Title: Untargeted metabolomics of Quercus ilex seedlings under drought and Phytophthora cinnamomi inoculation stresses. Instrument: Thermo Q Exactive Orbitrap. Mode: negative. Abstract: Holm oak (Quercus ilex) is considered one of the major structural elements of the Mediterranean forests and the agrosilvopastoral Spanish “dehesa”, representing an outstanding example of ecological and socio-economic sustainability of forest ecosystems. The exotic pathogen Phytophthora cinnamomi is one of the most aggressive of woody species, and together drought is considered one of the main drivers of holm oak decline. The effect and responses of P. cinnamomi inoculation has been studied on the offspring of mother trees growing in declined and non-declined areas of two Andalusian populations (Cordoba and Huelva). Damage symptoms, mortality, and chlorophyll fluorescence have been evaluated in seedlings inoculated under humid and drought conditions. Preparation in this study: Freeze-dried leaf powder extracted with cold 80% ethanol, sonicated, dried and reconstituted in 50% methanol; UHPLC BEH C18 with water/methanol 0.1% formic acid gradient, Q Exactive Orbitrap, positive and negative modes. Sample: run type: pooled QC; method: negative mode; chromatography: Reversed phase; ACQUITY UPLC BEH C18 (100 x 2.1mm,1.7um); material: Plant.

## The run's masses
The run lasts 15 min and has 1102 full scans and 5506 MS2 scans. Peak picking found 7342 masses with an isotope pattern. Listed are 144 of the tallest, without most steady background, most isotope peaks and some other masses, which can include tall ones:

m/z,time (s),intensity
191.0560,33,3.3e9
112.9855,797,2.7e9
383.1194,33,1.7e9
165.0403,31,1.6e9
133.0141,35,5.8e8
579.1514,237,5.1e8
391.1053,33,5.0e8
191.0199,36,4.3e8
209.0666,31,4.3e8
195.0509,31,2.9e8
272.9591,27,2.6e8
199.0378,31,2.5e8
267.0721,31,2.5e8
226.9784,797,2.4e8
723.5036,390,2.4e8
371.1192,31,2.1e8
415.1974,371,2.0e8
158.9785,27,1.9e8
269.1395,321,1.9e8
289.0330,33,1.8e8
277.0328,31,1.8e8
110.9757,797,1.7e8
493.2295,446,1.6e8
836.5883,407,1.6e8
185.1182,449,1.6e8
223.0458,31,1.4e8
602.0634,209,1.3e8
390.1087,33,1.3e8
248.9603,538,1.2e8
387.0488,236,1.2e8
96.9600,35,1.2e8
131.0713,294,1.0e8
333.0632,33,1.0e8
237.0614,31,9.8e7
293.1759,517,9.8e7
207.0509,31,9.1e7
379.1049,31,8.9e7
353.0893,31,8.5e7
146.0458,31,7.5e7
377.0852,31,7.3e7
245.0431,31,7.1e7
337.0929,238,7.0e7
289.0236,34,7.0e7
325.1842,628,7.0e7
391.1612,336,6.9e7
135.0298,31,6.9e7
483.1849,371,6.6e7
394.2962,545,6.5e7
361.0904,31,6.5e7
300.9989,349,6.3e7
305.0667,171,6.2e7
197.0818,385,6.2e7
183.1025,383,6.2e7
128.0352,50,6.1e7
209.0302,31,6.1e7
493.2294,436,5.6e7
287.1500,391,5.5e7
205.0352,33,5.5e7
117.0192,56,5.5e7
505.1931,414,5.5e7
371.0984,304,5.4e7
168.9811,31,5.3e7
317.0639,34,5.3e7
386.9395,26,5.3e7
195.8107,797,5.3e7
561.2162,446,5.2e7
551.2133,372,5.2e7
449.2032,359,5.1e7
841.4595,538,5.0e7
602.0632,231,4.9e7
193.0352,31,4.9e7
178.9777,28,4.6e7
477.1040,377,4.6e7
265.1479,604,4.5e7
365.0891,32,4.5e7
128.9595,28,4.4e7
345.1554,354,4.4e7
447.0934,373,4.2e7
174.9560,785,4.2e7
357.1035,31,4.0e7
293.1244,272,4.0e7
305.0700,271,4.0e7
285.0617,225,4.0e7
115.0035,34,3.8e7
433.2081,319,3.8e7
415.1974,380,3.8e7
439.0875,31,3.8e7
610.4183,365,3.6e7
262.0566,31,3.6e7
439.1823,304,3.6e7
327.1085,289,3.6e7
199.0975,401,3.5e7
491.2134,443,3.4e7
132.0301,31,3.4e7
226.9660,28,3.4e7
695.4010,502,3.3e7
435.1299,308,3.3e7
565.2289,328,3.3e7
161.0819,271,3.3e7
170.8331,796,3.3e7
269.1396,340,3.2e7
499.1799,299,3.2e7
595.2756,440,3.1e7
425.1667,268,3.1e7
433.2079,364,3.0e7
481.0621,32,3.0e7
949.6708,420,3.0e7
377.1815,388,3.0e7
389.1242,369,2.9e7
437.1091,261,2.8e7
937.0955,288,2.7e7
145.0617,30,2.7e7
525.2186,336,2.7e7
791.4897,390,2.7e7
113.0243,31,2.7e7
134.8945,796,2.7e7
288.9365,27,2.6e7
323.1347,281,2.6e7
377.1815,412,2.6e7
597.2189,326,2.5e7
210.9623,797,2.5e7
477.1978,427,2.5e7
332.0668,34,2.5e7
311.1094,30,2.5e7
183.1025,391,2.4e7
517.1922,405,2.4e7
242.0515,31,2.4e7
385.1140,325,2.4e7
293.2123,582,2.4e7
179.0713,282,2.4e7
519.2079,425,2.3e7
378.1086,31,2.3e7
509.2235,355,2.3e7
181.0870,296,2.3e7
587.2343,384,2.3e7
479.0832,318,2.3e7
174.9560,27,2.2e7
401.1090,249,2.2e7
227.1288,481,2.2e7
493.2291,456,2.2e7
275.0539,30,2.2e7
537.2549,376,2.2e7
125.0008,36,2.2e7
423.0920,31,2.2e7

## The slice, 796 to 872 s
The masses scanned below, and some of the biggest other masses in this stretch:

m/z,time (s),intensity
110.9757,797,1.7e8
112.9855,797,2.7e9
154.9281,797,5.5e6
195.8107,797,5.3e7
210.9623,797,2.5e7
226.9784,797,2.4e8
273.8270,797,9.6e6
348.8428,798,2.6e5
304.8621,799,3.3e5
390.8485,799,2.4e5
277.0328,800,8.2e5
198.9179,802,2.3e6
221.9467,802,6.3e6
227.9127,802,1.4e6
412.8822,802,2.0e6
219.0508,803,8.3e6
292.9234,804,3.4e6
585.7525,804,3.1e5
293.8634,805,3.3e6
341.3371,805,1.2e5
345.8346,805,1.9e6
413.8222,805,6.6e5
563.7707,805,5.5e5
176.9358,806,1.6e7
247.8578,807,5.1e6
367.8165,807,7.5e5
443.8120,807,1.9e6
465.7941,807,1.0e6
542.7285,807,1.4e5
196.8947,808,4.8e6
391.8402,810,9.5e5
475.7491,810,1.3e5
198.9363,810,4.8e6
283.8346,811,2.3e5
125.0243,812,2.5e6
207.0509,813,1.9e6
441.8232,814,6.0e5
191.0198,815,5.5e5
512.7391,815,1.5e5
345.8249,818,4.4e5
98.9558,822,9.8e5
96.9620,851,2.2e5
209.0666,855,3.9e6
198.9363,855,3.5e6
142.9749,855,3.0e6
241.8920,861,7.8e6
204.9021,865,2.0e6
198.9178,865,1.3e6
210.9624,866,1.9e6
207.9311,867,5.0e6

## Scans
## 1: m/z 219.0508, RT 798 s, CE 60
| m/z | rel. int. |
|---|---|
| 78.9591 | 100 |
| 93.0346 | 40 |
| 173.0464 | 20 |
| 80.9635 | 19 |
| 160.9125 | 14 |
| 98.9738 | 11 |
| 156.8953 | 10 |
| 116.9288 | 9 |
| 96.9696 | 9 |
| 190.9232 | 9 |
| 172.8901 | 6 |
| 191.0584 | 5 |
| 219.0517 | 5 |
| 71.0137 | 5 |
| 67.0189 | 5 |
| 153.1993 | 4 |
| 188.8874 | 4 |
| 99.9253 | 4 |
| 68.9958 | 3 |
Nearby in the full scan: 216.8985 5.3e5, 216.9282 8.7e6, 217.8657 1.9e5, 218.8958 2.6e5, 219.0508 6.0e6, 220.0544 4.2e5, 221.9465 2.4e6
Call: Composition C8H11O7-; not identified further. Some main peaks are unassigned, so the spectrum may be mixed.

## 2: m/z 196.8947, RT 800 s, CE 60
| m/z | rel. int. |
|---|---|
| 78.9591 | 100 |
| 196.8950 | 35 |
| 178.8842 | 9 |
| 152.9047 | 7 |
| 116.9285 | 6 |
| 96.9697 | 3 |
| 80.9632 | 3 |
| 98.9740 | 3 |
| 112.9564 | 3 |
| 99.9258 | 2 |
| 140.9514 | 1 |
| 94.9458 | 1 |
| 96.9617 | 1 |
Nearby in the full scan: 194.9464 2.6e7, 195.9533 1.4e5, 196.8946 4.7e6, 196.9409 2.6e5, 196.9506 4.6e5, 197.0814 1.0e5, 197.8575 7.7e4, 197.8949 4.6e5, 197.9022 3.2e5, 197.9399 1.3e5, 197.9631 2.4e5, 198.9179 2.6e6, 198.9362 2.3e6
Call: Reads as inorganic or metal-containing ion. Estimated probability 0.80.

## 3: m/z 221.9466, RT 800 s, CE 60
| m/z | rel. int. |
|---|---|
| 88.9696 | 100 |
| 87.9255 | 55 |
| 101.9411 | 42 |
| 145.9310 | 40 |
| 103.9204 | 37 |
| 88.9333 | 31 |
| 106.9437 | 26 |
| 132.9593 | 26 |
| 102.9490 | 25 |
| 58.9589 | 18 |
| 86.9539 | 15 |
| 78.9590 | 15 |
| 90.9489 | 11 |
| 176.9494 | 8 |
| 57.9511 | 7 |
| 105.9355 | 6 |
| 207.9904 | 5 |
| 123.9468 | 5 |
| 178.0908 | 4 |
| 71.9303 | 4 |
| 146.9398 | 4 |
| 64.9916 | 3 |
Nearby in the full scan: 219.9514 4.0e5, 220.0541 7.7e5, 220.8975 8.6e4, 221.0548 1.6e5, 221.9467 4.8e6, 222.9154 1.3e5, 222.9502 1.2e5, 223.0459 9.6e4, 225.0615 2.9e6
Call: Reads as inorganic or metal-containing ion. Estimated probability 0.80.

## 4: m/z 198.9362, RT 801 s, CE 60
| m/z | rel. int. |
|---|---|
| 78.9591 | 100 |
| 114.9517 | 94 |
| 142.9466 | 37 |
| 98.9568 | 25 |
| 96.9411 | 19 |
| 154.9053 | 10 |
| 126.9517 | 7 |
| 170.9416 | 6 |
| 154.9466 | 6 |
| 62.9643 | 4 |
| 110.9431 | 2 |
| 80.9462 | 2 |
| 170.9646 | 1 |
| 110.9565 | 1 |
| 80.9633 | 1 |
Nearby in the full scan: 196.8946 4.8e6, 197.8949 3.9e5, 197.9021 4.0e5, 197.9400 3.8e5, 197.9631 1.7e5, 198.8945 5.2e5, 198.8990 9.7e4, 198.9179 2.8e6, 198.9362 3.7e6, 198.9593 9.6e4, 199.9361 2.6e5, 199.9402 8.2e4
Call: Reads as inorganic or metal-containing ion. Estimated probability 0.80. The spectrum may be mixed.

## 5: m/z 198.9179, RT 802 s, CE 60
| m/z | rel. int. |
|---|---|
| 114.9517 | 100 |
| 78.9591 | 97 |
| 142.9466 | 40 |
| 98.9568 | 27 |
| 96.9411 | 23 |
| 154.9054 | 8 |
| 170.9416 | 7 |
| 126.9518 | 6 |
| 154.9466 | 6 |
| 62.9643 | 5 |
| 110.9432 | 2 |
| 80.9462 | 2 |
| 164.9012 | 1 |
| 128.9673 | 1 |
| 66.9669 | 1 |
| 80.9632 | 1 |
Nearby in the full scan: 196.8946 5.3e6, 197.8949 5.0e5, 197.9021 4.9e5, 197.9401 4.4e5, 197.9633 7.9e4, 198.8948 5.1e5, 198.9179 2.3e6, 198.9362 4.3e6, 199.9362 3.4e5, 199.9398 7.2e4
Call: Reads as inorganic or metal-containing ion. Estimated probability 0.80. The spectrum may be mixed.

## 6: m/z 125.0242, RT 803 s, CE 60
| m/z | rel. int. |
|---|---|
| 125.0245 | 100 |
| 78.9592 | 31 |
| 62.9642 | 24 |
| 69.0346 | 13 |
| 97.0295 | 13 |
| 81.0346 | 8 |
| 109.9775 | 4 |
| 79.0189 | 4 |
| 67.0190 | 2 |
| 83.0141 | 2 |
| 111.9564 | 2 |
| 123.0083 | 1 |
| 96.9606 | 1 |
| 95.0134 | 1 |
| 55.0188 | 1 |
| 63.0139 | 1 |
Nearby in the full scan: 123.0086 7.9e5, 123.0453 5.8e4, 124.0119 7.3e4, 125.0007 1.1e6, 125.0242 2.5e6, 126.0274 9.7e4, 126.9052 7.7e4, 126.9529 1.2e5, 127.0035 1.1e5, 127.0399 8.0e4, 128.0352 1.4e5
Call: Composition C6H5O3-; not identified further.

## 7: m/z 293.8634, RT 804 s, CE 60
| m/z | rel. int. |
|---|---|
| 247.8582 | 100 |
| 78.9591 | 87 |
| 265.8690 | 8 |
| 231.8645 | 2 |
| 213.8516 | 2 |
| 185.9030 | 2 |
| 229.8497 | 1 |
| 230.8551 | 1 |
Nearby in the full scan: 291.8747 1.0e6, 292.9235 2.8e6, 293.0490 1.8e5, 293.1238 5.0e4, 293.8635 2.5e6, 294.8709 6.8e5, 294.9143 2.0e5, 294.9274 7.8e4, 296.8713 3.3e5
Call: Reads as inorganic or metal-containing ion. Estimated probability 0.80.

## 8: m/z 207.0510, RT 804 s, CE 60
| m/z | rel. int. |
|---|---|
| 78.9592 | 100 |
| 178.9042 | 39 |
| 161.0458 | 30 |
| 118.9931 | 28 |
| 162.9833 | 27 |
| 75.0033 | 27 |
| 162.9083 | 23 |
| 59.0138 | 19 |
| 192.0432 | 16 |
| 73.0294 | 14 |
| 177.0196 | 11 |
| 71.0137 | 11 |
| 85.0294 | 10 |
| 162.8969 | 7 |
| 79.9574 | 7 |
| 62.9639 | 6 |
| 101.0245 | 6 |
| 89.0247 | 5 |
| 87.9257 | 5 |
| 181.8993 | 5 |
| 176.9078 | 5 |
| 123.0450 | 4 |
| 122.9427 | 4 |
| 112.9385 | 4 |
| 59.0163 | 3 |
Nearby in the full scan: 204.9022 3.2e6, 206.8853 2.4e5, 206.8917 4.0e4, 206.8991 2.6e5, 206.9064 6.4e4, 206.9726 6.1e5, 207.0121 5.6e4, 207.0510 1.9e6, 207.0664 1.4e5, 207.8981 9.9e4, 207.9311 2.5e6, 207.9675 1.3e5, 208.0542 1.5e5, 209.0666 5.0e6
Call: Composition C7H11O7-; not identified further. Some main peaks are unassigned, so the spectrum may be mixed.

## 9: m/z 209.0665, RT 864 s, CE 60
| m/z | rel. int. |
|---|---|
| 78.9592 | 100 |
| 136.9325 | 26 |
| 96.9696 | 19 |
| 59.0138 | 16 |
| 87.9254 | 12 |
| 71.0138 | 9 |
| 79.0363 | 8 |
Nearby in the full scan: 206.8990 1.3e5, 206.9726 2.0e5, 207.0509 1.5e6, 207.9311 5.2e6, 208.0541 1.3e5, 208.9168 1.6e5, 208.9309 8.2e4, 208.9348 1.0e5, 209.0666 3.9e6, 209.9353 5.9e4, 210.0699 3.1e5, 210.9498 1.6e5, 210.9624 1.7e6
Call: Reads as inorganic or metal-containing ion. Estimated probability 0.80.

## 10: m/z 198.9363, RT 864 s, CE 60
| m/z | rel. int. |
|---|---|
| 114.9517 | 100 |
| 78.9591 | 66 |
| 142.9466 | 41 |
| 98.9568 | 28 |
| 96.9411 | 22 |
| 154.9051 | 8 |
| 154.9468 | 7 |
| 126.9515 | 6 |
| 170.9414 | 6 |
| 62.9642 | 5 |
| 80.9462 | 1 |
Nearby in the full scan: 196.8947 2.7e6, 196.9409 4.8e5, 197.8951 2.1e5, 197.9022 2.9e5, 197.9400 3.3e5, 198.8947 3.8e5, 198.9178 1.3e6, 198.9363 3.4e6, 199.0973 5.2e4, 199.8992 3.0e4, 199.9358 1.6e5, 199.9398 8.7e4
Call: Reads as inorganic or metal-containing ion. Estimated probability 0.80.

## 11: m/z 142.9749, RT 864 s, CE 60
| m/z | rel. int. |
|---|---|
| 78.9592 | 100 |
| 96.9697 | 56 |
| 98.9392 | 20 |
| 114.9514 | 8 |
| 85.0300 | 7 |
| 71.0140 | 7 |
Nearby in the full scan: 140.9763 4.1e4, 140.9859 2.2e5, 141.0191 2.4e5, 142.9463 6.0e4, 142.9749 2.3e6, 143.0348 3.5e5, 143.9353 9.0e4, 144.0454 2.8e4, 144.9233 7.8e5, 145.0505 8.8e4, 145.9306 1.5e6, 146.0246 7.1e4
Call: Tentative composition CH4O6P-. Estimated probability 0.87.
Fragment ions:
  m/z 96.9697 H2O4P- (loss of CH2O2)
  m/z 78.9592 O3P- (loss of CH2O2 + H2O)

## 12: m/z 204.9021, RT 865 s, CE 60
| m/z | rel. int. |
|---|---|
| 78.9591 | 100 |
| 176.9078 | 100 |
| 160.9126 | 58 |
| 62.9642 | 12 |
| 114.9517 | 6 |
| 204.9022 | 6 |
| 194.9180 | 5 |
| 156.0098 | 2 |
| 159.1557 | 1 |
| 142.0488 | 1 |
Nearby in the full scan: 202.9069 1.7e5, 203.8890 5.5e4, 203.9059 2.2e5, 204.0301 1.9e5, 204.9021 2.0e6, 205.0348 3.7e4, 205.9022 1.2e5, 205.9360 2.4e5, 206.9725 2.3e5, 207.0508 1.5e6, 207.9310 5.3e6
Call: Reads as inorganic or metal-containing ion. Estimated probability 0.80.

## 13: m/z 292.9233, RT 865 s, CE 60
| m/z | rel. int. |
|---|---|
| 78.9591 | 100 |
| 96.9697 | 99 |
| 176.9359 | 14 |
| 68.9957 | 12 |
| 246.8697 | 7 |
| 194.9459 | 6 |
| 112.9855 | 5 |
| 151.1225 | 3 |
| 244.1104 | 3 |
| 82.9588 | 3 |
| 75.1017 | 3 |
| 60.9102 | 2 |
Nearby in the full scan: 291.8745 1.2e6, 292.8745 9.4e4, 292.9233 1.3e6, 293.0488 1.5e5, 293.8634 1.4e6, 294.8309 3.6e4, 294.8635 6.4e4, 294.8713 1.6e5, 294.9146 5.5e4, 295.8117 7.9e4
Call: Reads as inorganic or metal-containing ion. Estimated probability 0.80.

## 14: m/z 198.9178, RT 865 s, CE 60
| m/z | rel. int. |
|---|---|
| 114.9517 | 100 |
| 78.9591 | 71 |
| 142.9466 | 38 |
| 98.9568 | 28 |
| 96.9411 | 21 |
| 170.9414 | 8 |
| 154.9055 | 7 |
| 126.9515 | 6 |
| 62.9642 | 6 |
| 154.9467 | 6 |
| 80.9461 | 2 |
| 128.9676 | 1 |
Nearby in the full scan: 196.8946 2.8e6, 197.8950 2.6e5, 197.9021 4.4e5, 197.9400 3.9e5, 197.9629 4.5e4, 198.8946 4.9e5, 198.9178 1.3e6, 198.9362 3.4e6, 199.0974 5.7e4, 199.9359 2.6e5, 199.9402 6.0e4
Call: Reads as inorganic or metal-containing ion. Estimated probability 0.80. The spectrum may be mixed.

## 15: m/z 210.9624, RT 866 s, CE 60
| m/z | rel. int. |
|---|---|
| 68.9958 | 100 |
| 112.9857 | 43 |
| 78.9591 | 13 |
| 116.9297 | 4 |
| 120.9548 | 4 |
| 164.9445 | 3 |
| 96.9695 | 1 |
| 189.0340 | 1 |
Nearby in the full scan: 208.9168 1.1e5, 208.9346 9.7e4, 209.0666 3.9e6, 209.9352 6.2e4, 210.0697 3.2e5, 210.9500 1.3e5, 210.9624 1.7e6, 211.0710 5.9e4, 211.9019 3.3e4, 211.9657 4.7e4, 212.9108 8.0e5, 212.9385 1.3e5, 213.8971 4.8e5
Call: Tentative composition C2H5NaO8P-. Another ion of the same compound would help confirm this. Estimated probability 0.84.
Fragment ions:
  m/z 112.9857 C2H2NaO4- (loss of H3PO4)
  m/z 78.9591 O3P- (loss of C2H5NaO5)
  m/z 68.9958 CH2NaO2- (loss of CH3O6P)

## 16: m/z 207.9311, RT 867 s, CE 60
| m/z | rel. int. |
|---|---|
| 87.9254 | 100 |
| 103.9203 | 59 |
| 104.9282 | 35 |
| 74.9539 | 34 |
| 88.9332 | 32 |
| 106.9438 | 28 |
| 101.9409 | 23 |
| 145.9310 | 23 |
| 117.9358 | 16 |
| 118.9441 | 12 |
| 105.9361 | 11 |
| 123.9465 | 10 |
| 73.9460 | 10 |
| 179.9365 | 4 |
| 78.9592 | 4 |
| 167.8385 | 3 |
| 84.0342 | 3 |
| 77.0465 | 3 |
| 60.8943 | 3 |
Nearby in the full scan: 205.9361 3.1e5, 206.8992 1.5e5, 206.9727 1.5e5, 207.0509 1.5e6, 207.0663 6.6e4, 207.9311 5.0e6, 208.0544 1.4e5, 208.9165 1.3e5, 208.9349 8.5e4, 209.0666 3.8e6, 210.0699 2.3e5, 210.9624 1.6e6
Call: Reads as inorganic or metal-containing ion. Estimated probability 0.80.

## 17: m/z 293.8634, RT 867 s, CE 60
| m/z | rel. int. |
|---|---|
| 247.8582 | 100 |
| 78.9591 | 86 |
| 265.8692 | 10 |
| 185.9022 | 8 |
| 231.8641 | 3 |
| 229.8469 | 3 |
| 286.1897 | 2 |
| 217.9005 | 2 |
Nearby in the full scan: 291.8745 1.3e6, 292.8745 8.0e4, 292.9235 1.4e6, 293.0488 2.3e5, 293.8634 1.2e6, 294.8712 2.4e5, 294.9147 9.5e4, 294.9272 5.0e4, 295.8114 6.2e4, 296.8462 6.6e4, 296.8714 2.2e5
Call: Reads as inorganic or metal-containing ion. Estimated probability 0.80.

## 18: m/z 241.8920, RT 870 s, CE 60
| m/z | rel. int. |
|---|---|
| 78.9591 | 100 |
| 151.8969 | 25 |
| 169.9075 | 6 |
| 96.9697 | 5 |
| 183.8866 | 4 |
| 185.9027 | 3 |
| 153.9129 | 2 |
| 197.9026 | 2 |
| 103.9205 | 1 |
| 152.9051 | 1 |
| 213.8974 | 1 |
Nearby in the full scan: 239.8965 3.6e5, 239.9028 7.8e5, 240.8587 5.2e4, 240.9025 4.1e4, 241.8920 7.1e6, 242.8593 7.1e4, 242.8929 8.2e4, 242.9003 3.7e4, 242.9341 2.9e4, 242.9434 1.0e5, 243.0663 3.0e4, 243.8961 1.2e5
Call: Reads as inorganic or metal-containing ion. Estimated probability 0.80.

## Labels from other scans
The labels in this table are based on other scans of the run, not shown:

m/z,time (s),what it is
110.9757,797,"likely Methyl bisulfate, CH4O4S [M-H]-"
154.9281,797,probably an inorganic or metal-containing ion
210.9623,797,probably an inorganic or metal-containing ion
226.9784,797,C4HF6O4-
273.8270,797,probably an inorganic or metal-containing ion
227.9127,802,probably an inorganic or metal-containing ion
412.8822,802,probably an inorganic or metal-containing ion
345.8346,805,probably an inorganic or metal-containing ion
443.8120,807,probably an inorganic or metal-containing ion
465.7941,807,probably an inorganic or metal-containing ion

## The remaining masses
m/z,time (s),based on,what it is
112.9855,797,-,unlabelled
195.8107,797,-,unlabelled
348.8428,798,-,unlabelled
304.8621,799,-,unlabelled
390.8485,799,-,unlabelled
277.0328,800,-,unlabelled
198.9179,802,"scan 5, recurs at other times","probably an inorganic or metal-containing ion (perhaps background, or a peak's tail)"
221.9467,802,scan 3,probably an inorganic or metal-containing ion
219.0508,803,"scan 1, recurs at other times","probably C8H11O7- (the spectrum may be mixed) (perhaps background, or a peak's tail)"
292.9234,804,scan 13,probably an inorganic or metal-containing ion
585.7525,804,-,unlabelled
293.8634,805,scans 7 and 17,probably an inorganic or metal-containing ion
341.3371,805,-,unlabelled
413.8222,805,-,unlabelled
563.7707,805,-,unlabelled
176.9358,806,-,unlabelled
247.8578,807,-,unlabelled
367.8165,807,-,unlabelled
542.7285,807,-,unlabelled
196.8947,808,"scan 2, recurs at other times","probably an inorganic or metal-containing ion (perhaps background, or a peak's tail)"
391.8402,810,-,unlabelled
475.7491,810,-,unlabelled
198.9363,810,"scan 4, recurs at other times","probably an inorganic or metal-containing ion (perhaps background, or a peak's tail)"
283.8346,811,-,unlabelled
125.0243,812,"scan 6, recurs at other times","probably C6H5O3- (perhaps background, or a peak's tail)"
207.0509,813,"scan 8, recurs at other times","probably C7H11O7- (the spectrum may be mixed) (perhaps background, or a peak's tail)"
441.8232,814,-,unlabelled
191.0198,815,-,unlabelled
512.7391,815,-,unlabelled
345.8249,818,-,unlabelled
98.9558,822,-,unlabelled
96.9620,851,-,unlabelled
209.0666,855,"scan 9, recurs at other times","probably an inorganic or metal-containing ion (perhaps background, or a peak's tail)"
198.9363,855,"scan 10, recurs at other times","probably an inorganic or metal-containing ion (perhaps background, or a peak's tail)"
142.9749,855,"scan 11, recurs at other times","tentatively CH4O6P- (perhaps background, or a peak's tail)"
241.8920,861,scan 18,probably an inorganic or metal-containing ion
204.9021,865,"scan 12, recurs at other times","probably an inorganic or metal-containing ion (perhaps background, or a peak's tail)"
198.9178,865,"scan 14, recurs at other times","probably an inorganic or metal-containing ion (perhaps background, or a peak's tail)"
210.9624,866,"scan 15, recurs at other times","tentatively C2H5NaO8P- (perhaps background, or a peak's tail)"
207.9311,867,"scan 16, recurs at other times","probably an inorganic or metal-containing ion (perhaps background, or a peak's tail)"